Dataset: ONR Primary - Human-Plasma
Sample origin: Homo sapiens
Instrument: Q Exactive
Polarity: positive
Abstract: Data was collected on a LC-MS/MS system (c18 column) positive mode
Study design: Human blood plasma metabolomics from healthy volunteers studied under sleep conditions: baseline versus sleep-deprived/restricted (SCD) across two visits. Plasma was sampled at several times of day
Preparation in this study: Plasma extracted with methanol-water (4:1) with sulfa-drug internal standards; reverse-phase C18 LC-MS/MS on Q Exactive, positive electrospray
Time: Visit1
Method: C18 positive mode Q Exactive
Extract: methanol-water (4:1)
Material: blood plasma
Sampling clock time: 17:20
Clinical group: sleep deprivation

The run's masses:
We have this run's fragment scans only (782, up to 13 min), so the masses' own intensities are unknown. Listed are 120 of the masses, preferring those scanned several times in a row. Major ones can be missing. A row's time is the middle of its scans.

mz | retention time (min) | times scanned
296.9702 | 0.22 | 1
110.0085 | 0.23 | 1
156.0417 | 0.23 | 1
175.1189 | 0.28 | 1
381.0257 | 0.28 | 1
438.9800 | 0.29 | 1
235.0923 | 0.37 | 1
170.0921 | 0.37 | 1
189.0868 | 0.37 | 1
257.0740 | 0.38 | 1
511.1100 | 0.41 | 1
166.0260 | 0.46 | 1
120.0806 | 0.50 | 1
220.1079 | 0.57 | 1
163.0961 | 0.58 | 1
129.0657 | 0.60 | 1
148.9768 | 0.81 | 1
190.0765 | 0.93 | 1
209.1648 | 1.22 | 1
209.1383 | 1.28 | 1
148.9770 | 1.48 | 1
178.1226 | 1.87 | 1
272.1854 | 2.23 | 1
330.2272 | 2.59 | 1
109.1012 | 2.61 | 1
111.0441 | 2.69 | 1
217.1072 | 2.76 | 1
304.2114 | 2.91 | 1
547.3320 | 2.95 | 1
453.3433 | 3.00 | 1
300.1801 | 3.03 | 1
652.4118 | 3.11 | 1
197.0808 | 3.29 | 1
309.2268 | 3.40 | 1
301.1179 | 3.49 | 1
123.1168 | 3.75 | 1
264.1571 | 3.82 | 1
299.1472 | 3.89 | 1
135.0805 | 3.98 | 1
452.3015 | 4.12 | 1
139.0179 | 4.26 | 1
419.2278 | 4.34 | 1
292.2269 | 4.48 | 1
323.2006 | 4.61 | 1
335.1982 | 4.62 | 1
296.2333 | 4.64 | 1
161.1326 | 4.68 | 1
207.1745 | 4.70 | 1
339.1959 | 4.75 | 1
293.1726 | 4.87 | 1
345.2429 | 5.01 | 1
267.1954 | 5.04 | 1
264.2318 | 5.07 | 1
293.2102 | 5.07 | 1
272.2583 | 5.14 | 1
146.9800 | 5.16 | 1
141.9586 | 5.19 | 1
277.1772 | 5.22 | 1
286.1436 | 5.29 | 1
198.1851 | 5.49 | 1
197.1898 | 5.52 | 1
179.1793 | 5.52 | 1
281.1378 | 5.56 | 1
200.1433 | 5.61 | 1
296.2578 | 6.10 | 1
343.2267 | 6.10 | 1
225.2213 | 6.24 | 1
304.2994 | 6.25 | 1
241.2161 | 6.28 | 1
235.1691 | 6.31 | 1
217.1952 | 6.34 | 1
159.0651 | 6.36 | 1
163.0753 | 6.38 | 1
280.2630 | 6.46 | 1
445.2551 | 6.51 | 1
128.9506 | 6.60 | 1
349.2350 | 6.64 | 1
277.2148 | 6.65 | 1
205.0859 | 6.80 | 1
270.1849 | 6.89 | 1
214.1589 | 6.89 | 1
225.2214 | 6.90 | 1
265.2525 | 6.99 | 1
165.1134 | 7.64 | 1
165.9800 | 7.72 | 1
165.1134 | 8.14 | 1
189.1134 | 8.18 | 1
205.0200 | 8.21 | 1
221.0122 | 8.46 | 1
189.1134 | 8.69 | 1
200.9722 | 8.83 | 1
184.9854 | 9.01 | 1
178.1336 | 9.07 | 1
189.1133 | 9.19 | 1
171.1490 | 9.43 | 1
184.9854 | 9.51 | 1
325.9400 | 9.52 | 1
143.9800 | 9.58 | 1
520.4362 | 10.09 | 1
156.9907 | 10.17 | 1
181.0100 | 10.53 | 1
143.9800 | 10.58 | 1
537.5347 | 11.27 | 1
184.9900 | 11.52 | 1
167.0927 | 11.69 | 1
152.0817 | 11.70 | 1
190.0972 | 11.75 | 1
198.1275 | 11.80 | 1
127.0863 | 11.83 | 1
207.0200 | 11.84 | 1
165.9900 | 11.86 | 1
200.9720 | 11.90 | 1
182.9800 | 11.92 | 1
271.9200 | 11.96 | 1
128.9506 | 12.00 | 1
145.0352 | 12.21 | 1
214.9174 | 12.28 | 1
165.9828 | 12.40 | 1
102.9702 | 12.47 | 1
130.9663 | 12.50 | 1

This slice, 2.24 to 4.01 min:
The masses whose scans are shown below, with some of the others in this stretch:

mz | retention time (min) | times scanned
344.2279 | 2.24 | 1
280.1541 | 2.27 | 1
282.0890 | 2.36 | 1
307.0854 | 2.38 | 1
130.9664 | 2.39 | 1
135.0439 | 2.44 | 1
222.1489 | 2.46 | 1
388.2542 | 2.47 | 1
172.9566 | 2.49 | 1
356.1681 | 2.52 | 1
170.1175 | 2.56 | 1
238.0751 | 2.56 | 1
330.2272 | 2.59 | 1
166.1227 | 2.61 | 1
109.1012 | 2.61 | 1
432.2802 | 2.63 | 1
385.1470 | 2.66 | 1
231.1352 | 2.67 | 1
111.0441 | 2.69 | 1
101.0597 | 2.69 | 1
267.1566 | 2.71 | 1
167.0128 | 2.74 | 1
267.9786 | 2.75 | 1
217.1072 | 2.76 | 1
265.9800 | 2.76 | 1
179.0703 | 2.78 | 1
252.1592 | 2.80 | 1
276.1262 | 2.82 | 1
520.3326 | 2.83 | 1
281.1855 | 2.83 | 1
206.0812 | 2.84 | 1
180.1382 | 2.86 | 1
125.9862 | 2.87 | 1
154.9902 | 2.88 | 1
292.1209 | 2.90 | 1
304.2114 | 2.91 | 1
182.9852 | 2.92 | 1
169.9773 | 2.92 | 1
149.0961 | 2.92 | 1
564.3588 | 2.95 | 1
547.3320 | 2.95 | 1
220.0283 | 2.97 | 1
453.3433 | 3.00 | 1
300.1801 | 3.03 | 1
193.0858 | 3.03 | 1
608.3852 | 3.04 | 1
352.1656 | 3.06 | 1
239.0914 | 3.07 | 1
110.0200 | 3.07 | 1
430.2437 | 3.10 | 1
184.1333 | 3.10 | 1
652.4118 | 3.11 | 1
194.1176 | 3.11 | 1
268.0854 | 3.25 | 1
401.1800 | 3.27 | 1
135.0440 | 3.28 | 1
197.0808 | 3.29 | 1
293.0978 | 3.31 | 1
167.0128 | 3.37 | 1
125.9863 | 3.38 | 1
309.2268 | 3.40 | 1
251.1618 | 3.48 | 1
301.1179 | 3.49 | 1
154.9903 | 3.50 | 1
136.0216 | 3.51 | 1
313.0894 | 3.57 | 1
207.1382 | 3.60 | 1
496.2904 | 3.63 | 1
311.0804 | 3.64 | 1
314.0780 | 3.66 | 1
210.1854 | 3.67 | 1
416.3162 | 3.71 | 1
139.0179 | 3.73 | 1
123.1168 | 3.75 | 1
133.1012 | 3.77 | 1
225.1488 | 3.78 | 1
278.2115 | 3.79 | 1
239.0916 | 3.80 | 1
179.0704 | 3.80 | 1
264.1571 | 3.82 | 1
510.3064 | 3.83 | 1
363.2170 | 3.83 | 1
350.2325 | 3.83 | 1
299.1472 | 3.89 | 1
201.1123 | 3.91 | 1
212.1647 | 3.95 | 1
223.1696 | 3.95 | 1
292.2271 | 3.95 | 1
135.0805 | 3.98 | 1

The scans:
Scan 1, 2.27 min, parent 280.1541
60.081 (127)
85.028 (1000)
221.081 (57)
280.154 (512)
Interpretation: The ion is C15H22NO4+. Confidence 1.00. Likely class: Fatty Acyls.
Assigned peaks: m/z 280.154 precursor | m/z 221.081 C12H13O4+ (C3H9N lost) | m/z 85.028 C4H5O2+ (C11H17NO2 lost) | m/z 60.081 C3H10N+

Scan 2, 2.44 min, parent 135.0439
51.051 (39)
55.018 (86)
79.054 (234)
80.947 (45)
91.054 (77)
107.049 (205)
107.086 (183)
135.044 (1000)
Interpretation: The ion is C8H7O2+. Confidence 0.99.
Assigned peaks: m/z 135.044 precursor | m/z 107.049 C7H7O+ (CO lost) | m/z 91.054 C7H7+ (CO2 lost) | m/z 79.054 C6H7+ (C2O2 lost) | m/z 55.018 C3H3O+ (C5H4O lost)
Structure candidates, most likely first: 16% Phthalide, O=C1OCc2ccccc21 as [M+H]+ | 7% Mandelic acid, O=C(O)C(O)c1ccccc1 as [M+H-H2O]+ | 5% Phthalaldehyde, O=Cc1ccccc1C=O as [M+H]+ | 3% Isophthalaldehyde, O=Cc1cccc(C=O)c1 as [M+H]+ | 3% 3H-cyclopenta[c]pyran-1-one, O=C1OCC=C2C=CC=C12 as [M+H]+ | 66% not listed

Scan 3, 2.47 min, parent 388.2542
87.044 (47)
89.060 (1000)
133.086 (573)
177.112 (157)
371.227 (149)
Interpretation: Best structure, with high confidence: Octaethylene glycol, OCCOCCOCCOCCOCCOCCOCCOCCO (C16H34O9, [M+NH4]+). Confidence 0.90. Likely class: Organooxygen compounds.
Assigned peaks: m/z 371.227 C16H35O9+ (NH3 lost) | m/z 177.112 C8H17O4+ (*CCOCCOCCOCCO) | m/z 133.086 C6H13O3+ (*CCOCCOCCO) | m/z 89.060 C4H9O2+ (*CCOCCO) | m/z 87.044 C4H7O2+
Structure candidates for C16H34O9 [M+NH4]+, most likely first: 90% Octaethylene glycol, OCCOCCOCCOCCOCCOCCOCCOCCO | 10% not listed

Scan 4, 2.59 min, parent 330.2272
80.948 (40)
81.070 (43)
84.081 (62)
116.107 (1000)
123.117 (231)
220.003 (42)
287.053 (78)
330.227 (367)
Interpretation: Likely formula C17H31NO5 ([M+H]+, ion C17H32NO5+). Confidence 0.94. Likely class: Fatty Acyls.
Assigned peaks: m/z 330.227 precursor | m/z 123.117 C9H15+ | m/z 116.107 C6H14NO+ | m/z 84.081 C5H10N+ | m/z 81.070 C6H9+
Structure candidates for C17H31NO5 [M+H]+, most likely first: 9% COCCN1C(C)(C)CC(OC(=O)CCCC(=O)O)CC1(C)C (in silico) | 6% COCCN1C(C)(C)CC(OC(=O)CCC(=O)OC)CC1(C)C (in silico) | 85% not listed

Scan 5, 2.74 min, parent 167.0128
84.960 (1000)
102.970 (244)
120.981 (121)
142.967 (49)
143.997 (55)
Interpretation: Reads as inorganic or metal-containing ion. Confidence 0.80.

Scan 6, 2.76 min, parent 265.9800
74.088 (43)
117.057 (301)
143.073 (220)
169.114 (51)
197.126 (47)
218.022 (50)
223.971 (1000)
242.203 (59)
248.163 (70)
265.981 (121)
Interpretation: Likely formula C11H8BrNO2 ([M+H]+, ion C11H9BrNO2+). Confidence 0.71.
Assigned peaks: m/z 265.981 precursor | m/z 223.971 C9H7BrNO+ (C2H2O lost) | m/z 143.073 C10H9N+• | m/z 117.057 C8H7N+•

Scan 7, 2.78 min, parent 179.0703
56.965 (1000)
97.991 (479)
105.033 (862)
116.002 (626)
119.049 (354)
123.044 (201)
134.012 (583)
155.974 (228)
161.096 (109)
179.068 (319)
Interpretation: Best ion formula, uncertain: C10H11O3+. This spectrum alone may not be enough to confirm it. Some main peaks are unassigned, so the spectrum may be mixed.

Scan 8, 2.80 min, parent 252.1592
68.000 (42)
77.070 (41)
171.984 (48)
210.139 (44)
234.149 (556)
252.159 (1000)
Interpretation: Likely formula C14H21NO3 ([M+H]+, ion C14H22NO3+). Confidence 0.75.
Assigned peaks: m/z 252.159 precursor | m/z 234.149 C14H20NO2+ (H2O lost)
Structure candidates for C14H21NO3 [M+H]+, most likely first: 33% (2,3-dimethoxyphenyl)-piperidin-4-ylmethanol, COc1cccc(C(O)C2CCNCC2)c1OC | 67% not listed

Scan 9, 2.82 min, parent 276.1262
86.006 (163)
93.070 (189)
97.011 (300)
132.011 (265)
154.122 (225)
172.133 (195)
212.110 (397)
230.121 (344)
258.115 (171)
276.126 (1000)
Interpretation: [M+H]+ of C12H21NO4S; best candidate, uncertain: 2-(7-carboxyheptyl)-1,3-thiazolidine-4-carboxylic acid, O=C(O)CCCCCCCC1NC(C(=O)O)CS1. Confidence 0.67. Likely class: Carboxylic acids and derivatives.
Assigned peaks: m/z 276.126 precursor | m/z 258.115 C12H20NO3S+ (H2O lost) | m/z 230.121 C11H20NO2S+ (CH2O2 lost) | m/z 212.110 C11H18NOS+ (CH2O2 + H2O lost) | m/z 172.133 C9H18NO2+ (C3H4O2S lost) | m/z 154.122 C9H16NO+ (C3H6O3S lost) | m/z 132.011 C4H6NO2S+ (C8H16O2 lost) | m/z 97.011 C5H5S+ (C7H17NO4 lost) | m/z 93.070 C7H9+ (C5H13NO4S lost) | m/z 86.006 C3H4NS+ (C9H18O4 lost)
Structure candidates for C12H21NO4S [M+H]+, most likely first: 67% 2-(7-carboxyheptyl)-1,3-thiazolidine-4-carboxylic acid, O=C(O)CCCCCCCC1NC(C(=O)O)CS1 | 33% not listed

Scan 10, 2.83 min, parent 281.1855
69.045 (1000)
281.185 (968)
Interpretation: Likely formula C15H24N2O3 ([M+H]+, ion C15H25N2O3+). This scan alone may not settle the call. Confidence 0.80.
Assigned peaks: m/z 281.185 precursor | m/z 69.045 C3H5N2+

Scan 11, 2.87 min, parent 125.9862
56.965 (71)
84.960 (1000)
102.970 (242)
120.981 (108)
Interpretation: Probably not a sample metabolite as such: calcium adduct ion, CaC3H4NO2+. Confidence 0.65.

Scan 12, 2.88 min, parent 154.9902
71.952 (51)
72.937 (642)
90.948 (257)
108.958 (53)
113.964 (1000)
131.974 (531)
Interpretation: Reads as inorganic or metal-containing ion. Confidence 0.80.

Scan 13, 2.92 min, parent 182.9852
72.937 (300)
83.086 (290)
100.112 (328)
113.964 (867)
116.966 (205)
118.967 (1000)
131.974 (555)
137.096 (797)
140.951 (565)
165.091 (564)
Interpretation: Reads as inorganic or metal-containing ion. Confidence 0.65.

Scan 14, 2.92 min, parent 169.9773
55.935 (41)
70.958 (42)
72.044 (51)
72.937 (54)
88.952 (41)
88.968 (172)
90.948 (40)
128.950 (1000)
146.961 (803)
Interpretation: Reads as inorganic or metal-containing ion. Confidence 0.80.

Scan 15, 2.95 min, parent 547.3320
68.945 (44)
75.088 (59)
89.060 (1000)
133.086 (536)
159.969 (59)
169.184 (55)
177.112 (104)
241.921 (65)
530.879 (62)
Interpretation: Likely dodecaethylene glycol, OCCOCCOCCOCCOCCOCCOCCOCCOCCOCCOCCOCCO (C24H50O13, [M+H]+). Confidence 0.82. Likely class: Organooxygen compounds.
Assigned peaks: m/z 177.112 C8H17O4+ (*CCOCCOCCOCCO) | m/z 133.086 C6H13O3+ (*CCOCCOCCO) | m/z 89.060 C4H9O2+ (*CCOCCO)
Structure candidates for C24H50O13 [M+H]+, most likely first: 82% dodecaethylene glycol, OCCOCCOCCOCCOCCOCCOCCOCCOCCOCCOCCOCCO | 18% not listed

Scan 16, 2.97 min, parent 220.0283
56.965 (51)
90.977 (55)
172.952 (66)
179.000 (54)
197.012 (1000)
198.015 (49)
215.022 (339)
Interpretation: Reads as metal adduct ion. Confidence 0.87.

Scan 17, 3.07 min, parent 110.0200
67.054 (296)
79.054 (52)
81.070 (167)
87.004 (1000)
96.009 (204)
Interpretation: Not annotated.

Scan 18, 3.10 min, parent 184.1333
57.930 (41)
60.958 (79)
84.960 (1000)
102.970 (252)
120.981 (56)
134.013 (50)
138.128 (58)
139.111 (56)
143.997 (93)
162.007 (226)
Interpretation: Best ion formula, uncertain: C10H18NO2+. Some main peaks are unassigned, so the spectrum may be mixed.

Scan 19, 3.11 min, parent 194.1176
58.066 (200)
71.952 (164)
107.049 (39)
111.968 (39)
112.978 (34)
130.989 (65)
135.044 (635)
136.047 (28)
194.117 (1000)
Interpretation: Likely formula C11H16NO2 ([M]+, ion C11H16NO2+). Confidence 0.81.
Assigned peaks: m/z 194.117 precursor | m/z 135.044 C8H7O2+ (C3H9N lost) | m/z 107.049 C7H7O+ (C4H9NO lost) | m/z 58.066 C3H8N+ (C8H8O2 lost)
Structure candidates for C11H16NO2 [M]+, most likely first: 48% (4-carboxyphenyl)methyl-trimethylazanium, C[N+](C)(C)Cc1ccc(C(=O)O)cc1 | 3% (3-carboxyphenyl)methyl-trimethylazanium, C[N+](C)(C)Cc1cccc(C(=O)O)c1 | 49% not listed

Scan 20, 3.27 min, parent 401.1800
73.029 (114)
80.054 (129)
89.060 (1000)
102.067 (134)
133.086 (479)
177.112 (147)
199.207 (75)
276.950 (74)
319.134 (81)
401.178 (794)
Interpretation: Candidate ion formulas, none certain: C19H29O9+ 0.45. Fragments with one fitting formula: 133.086 C6H13O3+, 89.060 C4H9O2+, 73.029 C3H5O2+.

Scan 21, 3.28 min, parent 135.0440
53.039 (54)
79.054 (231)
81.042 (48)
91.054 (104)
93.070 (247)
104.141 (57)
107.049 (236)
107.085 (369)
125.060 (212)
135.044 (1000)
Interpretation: The ion is C8H7O2+.

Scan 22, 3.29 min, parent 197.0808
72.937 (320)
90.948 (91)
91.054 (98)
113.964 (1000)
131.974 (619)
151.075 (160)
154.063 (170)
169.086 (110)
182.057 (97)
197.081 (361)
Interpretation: Likely formula C10H12O4 ([M+H]+, ion C10H13O4+). Some main peaks are unassigned, so the spectrum may be mixed.

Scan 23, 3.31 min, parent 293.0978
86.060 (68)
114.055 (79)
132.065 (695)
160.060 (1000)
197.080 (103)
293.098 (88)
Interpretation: C10H16N2O8, seen as [M+H]+. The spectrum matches EDTA, O=C(O)CN(CCN(CC(=O)O)CC(=O)O)CC(=O)O (MSI level 2). Class: Carboxylic acids and derivatives.
Assigned peaks: m/z 293.098 precursor | m/z 160.060 C6H10NO4+ (*CCN(CC(=O)O)CC(=O)O) | m/z 132.065 C5H10NO3+ (C5H7NO5 lost) | m/z 114.055 C5H8NO2+ (C5H9NO6 lost) | m/z 86.060 C4H8NO+

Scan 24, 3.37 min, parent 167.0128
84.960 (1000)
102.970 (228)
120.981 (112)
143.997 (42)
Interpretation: Reads as inorganic or metal-containing ion. Confidence 0.80.

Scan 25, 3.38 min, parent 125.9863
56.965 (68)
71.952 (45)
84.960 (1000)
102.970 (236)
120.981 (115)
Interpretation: Probably not a sample metabolite as such: calcium adduct ion, CaC3H4NO2+. Confidence 0.65.

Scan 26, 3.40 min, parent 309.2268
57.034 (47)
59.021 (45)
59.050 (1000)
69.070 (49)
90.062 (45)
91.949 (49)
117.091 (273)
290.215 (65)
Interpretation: Likely formula C15H32O6 ([M+H]+, ion C15H33O6+). Confidence 0.98. Likely class: Organooxygen compounds.
Assigned peaks: m/z 117.091 C6H13O2+ (C9H20O4 lost) | m/z 69.070 C5H9+ | m/z 59.050 C3H7O+ | m/z 57.034 C3H5O+
Structure candidates for C15H32O6 [M+H]+, most likely first: 28% PPG (5), CC(O)COC(C)COC(C)COC(C)COC(C)CO | 8% CC(O)COCC(C)OC(C)COCC(C)OC(C)CO | 4% CC(O)COC(C)COCC(C)OCC(C)OCC(C)O | 3% OCCCOCCCOCCCOCCCOCCCO | 57% not listed

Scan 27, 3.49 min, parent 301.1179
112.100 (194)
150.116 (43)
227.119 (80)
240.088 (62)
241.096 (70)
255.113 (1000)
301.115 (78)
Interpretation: Likely formula C16H16N2O4 ([M+H]+, ion C16H17N2O4+). Confidence 0.72.
Assigned peaks: m/z 301.115 precursor | m/z 255.113 C15H15N2O2+ (CH2O2 lost) | m/z 241.096 C14H13N2O2+ (C2H4O2 lost) | m/z 227.119 C14H15N2O+ (C2H2O3 lost)

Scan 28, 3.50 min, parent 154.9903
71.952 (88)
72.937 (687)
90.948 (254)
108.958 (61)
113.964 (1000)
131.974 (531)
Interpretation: Reads as inorganic or metal-containing ion. Confidence 0.80.

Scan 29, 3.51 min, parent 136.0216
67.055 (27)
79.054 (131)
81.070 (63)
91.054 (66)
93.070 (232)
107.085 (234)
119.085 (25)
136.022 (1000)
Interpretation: Best ion formula, uncertain: C7H6NS+.

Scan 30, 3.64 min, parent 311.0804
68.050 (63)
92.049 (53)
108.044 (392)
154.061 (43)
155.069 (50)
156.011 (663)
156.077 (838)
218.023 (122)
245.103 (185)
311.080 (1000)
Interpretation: Sulfadimethoxine, C12H14N4O4S, [M+H]+, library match (level 2). SMILES COc1cc(NS(=O)(=O)c2ccc(N)cc2)nc(OC)n1 Could also be Sulfadoxine (COc1ncnc(NS(=O)(=O)c2ccc(N)cc2)c1OC). Belongs to Benzenoids > Benzene and substituted derivatives.
Assigned peaks: m/z 311.080 precursor | m/z 245.103 C12H13N4O2+ (H2O2S lost) | m/z 218.023 C6H8N3O4S+ (C6H7N lost) | m/z 156.077 C6H10N3O2+ (C6H5NO2S lost) | m/z 156.011 C6H6NO2S+ (C6H9N3O2 lost) | m/z 154.061 C6H8N3O2+ (C6H7NO2S lost) | m/z 108.044 C6H6NO+ | m/z 92.049 C6H6N+

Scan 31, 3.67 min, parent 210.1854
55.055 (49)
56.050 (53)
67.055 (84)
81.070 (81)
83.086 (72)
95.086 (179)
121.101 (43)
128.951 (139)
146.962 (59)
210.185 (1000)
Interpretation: The ion is C13H24NO+. Confidence 1.00.
Assigned peaks: m/z 210.185 precursor | m/z 121.101 C9H13+ (C4H11NO lost) | m/z 95.086 C7H11+ (C6H13NO lost) | m/z 83.086 C6H11+ (C7H13NO lost) | m/z 81.070 C6H9+ (C7H15NO lost) | m/z 67.055 C5H7+ (C8H17NO lost) | m/z 56.050 C3H6N+ (C10H18O lost) | m/z 55.055 C4H7+ (C9H17NO lost)
Structure candidates for C13H23NO [M+H]+, most likely first: 13% N-prop-2-ynyldecanamide, C#CCNC(=O)CCCCCCCCC | 87% not listed

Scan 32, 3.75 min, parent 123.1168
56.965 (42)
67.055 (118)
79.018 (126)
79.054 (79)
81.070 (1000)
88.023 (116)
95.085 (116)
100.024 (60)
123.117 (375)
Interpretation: The ion is C9H15+. Confidence 1.00.
Assigned peaks: m/z 123.117 precursor | m/z 95.085 C7H11+ (C2H4 lost) | m/z 81.070 C6H9+ (C3H6 lost) | m/z 79.054 C6H7+ (C3H8 lost) | m/z 67.055 C5H7+ (C4H8 lost)

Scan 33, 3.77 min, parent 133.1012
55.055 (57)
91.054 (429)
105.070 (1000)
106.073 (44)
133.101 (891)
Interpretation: The ion is C10H13+. Confidence 1.00.
Assigned peaks: m/z 133.101 precursor | m/z 105.070 C8H9+ (C2H4 lost) | m/z 91.054 C7H7+ (C3H6 lost) | m/z 55.055 C4H7+ (C6H6 lost)

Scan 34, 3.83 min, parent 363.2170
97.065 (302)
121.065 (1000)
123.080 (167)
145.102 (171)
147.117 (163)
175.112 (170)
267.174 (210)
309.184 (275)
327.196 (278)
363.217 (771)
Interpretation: Tentative: Hydrocortisone (C21H30O5, [M+H]+), CC12CCC(=O)C=C1CCC1C2C(O)CC2(C)C1CCC2(O)C(=O)CO, or a close isomer. Compound class: Lipids and lipid-like molecules / Steroids and steroid derivatives.
Assigned peaks: m/z 363.217 precursor | m/z 327.196 C21H27O3+ (2 H2O lost) | m/z 309.184 C21H25O2+ (3 H2O lost) | m/z 267.174 C19H23O+ | m/z 175.112 C12H15O+ (C9H16O4 lost) | m/z 147.117 C11H15+ | m/z 145.102 C11H13+ | m/z 123.080 C8H11O+ | m/z 121.065 C8H9O+ | m/z 97.065 C6H9O+

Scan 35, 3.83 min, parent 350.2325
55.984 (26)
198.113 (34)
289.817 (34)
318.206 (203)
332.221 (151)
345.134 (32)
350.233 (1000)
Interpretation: The ion is C20H32NO4+. Confidence 0.99.
Assigned peaks: m/z 350.233 precursor | m/z 332.221 C20H30NO3+ (H2O lost) | m/z 318.206 C19H28NO3+ (CH4O lost) | m/z 198.113 C10H16NO3+ (C10H16O lost)

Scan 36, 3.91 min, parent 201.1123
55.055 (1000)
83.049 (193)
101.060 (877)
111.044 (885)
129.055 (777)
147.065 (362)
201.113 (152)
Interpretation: The ion is C10H17O4+. Confidence 1.00.
Assigned peaks: m/z 201.113 precursor | m/z 147.065 C6H11O4+ (C4H6 lost) | m/z 129.055 C6H9O3+ (C4H8O lost) | m/z 111.044 C6H7O2+ (C4H10O2 lost) | m/z 101.060 C5H9O2+ (C5H8O2 lost) | m/z 83.049 C5H7O+ (C5H10O3 lost) | m/z 55.055 C4H7+ (C6H10O4 lost)

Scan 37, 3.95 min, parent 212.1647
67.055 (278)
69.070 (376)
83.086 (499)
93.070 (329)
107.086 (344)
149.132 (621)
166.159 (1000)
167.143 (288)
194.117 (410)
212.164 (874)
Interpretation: The ion is C12H22NO2+. Confidence 1.00.
Assigned peaks: m/z 212.164 precursor | m/z 167.143 C11H19O+ (CH3NO lost) | m/z 166.159 C11H20N+ (CH2O2 lost) | m/z 149.132 C11H17+ (CH5NO2 lost) | m/z 107.086 C8H11+ (C4H11NO2 lost) | m/z 93.070 C7H9+ (C5H13NO2 lost) | m/z 83.086 C6H11+ (C6H11NO2 lost) | m/z 69.070 C5H9+ (C7H13NO2 lost) | m/z 67.055 C5H7+ (C7H15NO2 lost)

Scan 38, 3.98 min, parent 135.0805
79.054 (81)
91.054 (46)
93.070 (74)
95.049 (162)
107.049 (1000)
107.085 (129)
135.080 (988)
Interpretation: The ion is C9H11O+. Confidence 1.00. Likely class: Phenol ethers.
Assigned peaks: m/z 135.080 precursor | m/z 107.085 C8H11+ (CO lost) | m/z 107.049 C7H7O+ (C2H4 lost) | m/z 95.049 C6H7O+ (C3H4 lost) | m/z 93.070 C7H9+ (C2H2O lost) | m/z 91.054 C7H7+ (C2H4O lost) | m/z 79.054 C6H7+ (C3H4O lost)

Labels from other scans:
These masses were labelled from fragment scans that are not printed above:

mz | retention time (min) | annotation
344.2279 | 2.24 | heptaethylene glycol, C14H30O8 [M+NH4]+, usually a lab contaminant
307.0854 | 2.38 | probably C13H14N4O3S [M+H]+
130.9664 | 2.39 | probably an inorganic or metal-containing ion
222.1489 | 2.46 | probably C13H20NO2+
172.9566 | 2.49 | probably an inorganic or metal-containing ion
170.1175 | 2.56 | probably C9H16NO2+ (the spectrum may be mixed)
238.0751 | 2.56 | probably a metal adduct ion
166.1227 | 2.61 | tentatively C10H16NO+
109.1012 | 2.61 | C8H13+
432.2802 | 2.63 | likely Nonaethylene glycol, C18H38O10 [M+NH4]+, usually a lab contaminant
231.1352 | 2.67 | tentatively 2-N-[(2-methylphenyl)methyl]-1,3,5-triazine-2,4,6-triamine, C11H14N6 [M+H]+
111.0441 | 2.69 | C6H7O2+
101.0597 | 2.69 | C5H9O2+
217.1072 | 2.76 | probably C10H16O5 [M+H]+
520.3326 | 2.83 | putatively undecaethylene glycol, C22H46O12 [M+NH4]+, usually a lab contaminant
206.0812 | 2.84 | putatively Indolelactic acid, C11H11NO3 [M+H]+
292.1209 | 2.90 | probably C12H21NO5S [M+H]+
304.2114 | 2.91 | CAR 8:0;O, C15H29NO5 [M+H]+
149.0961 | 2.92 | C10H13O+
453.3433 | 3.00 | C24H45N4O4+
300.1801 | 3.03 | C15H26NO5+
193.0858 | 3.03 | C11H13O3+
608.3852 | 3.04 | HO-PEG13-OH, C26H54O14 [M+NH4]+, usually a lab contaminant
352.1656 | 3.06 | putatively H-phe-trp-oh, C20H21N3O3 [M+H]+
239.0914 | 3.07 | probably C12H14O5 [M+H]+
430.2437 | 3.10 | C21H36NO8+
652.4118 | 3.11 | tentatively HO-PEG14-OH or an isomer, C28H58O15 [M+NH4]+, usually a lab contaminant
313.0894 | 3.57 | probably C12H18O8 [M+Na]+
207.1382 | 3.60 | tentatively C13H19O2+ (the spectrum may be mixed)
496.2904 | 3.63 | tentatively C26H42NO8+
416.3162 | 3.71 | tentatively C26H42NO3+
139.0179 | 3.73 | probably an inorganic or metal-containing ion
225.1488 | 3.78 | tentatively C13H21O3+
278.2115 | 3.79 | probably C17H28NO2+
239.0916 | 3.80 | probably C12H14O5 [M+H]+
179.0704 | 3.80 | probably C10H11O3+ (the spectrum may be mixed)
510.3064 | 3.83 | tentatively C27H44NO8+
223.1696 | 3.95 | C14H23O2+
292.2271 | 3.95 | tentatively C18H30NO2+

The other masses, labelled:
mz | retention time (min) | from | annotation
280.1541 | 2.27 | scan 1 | C15H22NO4+
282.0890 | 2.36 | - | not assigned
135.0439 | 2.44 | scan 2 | C8H7O2+
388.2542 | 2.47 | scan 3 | Octaethylene glycol, C16H34O9 [M+NH4]+, usually a lab contaminant
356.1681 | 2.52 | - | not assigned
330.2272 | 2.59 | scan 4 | probably C17H31NO5 [M+H]+
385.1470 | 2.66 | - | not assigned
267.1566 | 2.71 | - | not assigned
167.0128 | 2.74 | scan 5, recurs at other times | probably an inorganic or metal-containing ion (perhaps background, or a peak's tail)
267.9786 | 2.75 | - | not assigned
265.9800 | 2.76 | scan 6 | probably C11H8BrNO2 [M+H]+
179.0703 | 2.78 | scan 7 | tentatively C10H11O3+ (the spectrum may be mixed)
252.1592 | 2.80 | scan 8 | probably C14H21NO3 [M+H]+
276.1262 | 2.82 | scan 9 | tentatively 2-(7-carboxyheptyl)-1,3-thiazolidine-4-carboxylic acid, C12H21NO4S [M+H]+
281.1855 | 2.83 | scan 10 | probably C15H24N2O3 [M+H]+
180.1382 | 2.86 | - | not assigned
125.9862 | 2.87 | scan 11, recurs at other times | probably a calcium adduct ion (perhaps background, or a peak's tail)
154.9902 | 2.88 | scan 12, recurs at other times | probably an inorganic or metal-containing ion (perhaps background, or a peak's tail)
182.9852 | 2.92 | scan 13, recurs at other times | probably an inorganic or metal-containing ion (perhaps background, or a peak's tail)
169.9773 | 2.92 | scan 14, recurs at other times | probably an inorganic or metal-containing ion (perhaps background, or a peak's tail)
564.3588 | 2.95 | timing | probably [M+NH4]+ of the molecule that gives 547.3320 (likely dodecaethylene glycol), usually a lab contaminant
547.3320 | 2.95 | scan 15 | likely dodecaethylene glycol, C24H50O13 [M+H]+, usually a lab contaminant
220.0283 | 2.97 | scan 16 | probably a metal adduct ion
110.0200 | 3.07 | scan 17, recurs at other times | not assigned (perhaps background, or a peak's tail)
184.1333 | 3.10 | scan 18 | tentatively C10H18NO2+ (the spectrum may be mixed)
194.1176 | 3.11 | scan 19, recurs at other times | probably C11H16NO2 [M]+ (perhaps background, or a peak's tail)
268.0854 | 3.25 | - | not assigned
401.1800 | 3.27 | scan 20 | not assigned
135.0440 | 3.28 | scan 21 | probably C8H7O2+
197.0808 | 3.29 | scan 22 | probably C10H12O4 [M+H]+ (the spectrum may be mixed)
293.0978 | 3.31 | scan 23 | putatively EDTA, C10H16N2O8 [M+H]+, usually a lab contaminant
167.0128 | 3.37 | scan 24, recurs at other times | probably an inorganic or metal-containing ion (perhaps background, or a peak's tail)
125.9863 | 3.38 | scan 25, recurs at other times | probably a calcium adduct ion (perhaps background, or a peak's tail)
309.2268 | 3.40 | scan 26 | probably C15H32O6 [M+H]+
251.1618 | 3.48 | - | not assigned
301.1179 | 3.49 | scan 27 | probably C16H16N2O4 [M+H]+
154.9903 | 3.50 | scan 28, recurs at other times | probably an inorganic or metal-containing ion (perhaps background, or a peak's tail)
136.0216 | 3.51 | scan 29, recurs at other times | tentatively C7H6NS+ (perhaps background, or a peak's tail)
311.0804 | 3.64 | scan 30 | putatively Sulfadimethoxine or an isomer, C12H14N4O4S [M+H]+, often an added standard
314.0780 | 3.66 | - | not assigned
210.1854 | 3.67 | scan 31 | C13H24NO+
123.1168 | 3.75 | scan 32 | C9H15+
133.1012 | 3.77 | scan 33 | C10H13+
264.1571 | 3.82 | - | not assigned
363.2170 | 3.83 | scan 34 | tentatively Hydrocortisone or an isomer, C21H30O5 [M+H]+
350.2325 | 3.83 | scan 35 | C20H32NO4+
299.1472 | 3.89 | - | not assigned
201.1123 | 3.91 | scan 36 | C10H17O4+
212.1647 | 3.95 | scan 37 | C12H22NO2+
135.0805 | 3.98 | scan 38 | C9H11O+

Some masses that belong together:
- At 2.95 min, 2 masses probably come from one molecule, likely dodecaethylene glycol (C24H50O13), usually a lab contaminant: 547.3320 [M+H]+ and 564.3588 [M+NH4]+.